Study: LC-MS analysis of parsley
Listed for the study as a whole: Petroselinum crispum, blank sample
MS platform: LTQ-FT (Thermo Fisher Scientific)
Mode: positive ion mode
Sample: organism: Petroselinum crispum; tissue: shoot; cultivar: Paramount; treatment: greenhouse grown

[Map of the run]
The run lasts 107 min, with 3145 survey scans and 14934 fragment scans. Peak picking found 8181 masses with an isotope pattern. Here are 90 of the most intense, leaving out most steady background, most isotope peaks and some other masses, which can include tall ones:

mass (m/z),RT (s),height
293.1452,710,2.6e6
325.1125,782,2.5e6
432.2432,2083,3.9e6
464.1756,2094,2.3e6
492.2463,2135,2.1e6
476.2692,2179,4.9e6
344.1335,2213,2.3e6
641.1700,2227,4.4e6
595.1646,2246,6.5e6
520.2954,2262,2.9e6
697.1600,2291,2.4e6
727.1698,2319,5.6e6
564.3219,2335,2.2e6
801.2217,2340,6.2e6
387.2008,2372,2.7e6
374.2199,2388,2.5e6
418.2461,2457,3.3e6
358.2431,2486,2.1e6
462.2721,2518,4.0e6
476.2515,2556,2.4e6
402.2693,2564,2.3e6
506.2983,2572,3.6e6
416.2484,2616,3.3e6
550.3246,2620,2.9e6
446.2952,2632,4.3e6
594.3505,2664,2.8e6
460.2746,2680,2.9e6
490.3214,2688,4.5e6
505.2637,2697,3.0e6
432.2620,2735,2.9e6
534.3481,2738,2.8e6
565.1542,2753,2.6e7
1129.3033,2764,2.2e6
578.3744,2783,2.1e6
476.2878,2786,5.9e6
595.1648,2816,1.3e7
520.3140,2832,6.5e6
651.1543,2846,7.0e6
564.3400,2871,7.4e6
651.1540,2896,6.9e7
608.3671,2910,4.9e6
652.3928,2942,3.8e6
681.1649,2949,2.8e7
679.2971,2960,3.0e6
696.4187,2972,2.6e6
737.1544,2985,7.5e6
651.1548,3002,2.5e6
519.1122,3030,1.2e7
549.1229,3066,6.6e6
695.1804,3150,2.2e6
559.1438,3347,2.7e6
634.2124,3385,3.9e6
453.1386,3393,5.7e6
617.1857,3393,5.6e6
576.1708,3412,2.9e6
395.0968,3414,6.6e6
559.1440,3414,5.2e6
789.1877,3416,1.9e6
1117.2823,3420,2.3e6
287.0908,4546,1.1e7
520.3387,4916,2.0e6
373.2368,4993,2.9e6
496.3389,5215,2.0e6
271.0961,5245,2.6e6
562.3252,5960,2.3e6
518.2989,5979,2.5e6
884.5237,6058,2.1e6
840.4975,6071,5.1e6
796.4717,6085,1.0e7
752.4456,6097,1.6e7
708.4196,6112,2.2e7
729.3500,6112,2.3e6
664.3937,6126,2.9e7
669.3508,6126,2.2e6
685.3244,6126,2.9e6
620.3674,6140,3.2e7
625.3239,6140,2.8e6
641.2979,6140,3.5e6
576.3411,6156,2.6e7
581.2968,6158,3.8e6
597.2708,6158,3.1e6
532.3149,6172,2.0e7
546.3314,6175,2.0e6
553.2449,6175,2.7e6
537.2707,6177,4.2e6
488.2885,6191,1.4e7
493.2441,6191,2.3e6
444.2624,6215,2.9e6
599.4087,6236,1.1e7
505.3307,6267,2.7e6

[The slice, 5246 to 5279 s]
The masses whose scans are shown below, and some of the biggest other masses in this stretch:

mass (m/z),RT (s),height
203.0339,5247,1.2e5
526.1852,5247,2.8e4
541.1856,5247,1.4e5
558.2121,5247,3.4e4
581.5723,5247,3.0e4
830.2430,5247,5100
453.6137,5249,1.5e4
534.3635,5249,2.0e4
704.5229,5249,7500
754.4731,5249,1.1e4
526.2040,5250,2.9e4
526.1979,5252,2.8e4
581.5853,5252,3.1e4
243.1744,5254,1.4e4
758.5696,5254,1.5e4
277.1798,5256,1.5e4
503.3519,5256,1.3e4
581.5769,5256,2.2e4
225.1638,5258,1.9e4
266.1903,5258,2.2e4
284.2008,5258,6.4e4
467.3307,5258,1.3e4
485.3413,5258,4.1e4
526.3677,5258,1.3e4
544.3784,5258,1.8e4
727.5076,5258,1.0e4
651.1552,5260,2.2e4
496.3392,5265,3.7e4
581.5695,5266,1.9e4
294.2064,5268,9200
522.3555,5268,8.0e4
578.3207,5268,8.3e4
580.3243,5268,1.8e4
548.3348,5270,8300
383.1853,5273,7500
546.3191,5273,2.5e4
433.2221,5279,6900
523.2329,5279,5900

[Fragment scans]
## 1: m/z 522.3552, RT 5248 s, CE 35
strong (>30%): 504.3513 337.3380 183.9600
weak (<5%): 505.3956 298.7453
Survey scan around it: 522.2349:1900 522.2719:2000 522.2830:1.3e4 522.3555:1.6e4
Ion formula probably C26H53NO7P+. This scan alone may not settle the call. The spectrum may be mixed.

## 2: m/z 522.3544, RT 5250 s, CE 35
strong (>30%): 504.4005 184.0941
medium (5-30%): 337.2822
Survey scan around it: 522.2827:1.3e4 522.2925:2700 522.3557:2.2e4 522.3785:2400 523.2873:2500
Ion formula probably C26H53NO7P+. This scan alone may not settle the call.

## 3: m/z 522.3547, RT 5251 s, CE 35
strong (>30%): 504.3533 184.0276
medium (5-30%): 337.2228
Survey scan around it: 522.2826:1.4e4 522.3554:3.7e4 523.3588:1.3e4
Ion formula probably C26H53NO7P+. Confidence 0.63.
Peaks: m/z 184.0276 C8H9O3P+•

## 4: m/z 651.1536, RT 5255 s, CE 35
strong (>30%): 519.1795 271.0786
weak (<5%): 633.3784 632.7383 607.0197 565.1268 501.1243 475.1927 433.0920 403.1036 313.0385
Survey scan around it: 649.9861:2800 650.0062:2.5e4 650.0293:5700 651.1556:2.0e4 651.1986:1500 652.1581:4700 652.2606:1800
The ion is C29H31O17+. This scan alone may not settle the call.

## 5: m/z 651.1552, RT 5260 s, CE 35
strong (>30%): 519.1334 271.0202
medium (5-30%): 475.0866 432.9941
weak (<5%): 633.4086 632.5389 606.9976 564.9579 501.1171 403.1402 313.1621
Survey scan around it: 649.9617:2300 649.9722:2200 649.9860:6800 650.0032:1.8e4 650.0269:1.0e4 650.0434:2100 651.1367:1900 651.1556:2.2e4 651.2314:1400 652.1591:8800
The ion is C29H31O17+. This scan alone may not settle the call. Much of the strong signal is not assigned to this ion.

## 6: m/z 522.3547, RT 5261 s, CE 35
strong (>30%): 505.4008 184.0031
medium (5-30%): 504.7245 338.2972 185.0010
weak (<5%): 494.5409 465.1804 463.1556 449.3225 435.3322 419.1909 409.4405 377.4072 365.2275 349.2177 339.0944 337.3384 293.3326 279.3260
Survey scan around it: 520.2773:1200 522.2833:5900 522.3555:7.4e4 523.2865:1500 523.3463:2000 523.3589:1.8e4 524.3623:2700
Ion formula probably C26H53NO7P+. This scan alone may not settle the call.

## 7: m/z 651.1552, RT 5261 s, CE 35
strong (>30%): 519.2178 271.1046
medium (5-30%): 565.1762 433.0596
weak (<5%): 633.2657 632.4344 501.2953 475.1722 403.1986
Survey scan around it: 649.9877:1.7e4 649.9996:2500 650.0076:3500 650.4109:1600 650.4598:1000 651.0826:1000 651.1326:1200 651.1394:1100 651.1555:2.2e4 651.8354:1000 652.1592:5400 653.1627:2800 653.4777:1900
The ion is C29H31O17+. This scan alone may not settle the call.

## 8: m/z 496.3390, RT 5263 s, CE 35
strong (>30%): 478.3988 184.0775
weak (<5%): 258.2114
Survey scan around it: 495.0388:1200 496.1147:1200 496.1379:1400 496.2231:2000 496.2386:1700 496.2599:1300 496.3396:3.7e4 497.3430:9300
Ion formula probably C24H51NO7P+. Much of the strong signal is not assigned to this ion.

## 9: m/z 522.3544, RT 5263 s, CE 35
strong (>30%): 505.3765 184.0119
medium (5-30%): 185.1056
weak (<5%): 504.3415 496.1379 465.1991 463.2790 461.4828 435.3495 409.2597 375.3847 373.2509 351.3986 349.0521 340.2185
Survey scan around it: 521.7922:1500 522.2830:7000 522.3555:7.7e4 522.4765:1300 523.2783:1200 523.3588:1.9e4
Ion formula probably C26H53NO7P+. This scan alone may not settle the call.

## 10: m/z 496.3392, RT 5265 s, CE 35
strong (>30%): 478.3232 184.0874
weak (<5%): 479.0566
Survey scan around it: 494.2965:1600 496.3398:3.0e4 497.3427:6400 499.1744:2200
The ion is C24H51NO7P+. This scan alone may not settle the call.

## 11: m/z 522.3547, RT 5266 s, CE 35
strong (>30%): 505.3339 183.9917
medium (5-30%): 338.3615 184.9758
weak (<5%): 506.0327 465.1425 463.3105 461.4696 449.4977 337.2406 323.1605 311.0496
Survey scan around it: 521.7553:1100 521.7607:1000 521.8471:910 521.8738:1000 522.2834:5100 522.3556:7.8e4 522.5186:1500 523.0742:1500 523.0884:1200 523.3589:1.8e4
Ion formula probably C26H53NO7P+. This scan alone may not settle the call.

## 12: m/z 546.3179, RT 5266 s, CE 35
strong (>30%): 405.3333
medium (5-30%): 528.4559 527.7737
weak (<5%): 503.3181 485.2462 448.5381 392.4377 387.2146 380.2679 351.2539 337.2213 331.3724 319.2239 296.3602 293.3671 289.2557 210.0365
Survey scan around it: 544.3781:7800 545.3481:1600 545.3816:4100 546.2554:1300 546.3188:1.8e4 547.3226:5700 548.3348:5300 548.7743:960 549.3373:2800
Ion formula probably C27H49NO8P+. This scan alone may not settle the call.

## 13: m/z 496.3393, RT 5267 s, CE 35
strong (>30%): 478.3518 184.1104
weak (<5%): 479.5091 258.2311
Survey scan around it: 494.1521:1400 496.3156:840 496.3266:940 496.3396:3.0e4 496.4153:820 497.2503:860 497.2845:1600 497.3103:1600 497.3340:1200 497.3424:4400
Ion formula probably C24H51NO7P+. This scan alone may not settle the call. Much of the strong signal is not assigned to this ion.

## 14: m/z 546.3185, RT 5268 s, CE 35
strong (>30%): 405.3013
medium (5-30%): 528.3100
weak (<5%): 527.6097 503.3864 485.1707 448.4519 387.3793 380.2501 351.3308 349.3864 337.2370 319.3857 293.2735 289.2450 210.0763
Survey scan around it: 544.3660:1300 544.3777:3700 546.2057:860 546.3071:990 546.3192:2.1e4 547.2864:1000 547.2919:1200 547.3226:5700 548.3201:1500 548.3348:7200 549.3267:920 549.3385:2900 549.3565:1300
Tentatively the lipid PE 22:3 (C27H48NO8P, [M+H]+). Confidence 0.64.
Peaks: m/z 405.3013 C25H41O4+ (C2H8NO4P lost); m/z 528.3100 C27H47NO7P+ (H2O lost)

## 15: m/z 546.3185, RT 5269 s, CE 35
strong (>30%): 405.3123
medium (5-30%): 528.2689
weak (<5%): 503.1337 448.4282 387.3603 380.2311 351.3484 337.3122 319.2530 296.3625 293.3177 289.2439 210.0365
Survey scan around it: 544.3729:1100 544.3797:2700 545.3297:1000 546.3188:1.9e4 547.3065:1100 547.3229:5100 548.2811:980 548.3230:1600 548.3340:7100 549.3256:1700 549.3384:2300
Ion formula probably C27H49NO8P+. This scan alone may not settle the call. Confidence 0.72.
Peaks: m/z 405.3123 C22H46O4P+ (C5H3NO4 lost)

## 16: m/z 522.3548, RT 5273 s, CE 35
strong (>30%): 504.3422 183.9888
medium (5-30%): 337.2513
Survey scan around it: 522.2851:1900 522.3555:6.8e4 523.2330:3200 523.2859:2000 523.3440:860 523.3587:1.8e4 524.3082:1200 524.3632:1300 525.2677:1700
The ion is C26H53NO7P+. This scan alone may not settle the call.

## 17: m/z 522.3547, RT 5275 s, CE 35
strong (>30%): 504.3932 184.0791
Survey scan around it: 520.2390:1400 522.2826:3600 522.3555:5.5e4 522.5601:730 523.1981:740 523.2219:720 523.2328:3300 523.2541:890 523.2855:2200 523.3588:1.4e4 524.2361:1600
The ion is C26H53NO7P+. This scan alone may not settle the call. Much of the strong signal is not assigned to this ion.

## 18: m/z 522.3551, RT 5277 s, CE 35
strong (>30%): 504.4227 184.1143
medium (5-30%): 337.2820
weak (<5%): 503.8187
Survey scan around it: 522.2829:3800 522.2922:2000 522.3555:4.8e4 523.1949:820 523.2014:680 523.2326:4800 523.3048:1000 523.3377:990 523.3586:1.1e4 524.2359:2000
The ion is C26H53NO7P+. This scan alone may not settle the call. Much of the strong signal is not assigned to this ion.

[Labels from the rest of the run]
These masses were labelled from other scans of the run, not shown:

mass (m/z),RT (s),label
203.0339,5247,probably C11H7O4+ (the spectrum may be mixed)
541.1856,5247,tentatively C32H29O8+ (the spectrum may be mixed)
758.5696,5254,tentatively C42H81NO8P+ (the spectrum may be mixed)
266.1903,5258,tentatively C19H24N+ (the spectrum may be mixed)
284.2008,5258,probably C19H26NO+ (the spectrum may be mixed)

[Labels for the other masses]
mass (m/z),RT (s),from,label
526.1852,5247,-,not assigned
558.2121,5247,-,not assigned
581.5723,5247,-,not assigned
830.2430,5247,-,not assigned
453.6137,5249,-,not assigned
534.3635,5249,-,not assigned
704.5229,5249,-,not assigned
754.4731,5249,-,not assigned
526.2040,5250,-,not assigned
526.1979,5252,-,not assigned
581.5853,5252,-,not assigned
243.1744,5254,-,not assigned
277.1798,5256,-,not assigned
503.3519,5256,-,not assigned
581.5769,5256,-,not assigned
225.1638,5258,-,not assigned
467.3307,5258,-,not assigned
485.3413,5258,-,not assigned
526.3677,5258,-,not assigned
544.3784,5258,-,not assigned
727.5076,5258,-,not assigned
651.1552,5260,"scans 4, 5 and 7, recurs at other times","probably C29H31O17+ (perhaps background, or a peak's tail)"
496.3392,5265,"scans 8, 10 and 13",tentatively C24H51NO7P+ (the spectrum may be mixed)
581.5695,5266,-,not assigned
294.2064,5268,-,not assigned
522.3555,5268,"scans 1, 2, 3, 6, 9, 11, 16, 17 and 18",tentatively C26H53NO7P+ (the spectrum may be mixed)
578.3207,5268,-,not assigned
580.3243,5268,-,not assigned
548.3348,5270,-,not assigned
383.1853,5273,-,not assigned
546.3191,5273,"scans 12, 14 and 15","tentatively PE 22:3, C27H48NO8P [M+H]+"
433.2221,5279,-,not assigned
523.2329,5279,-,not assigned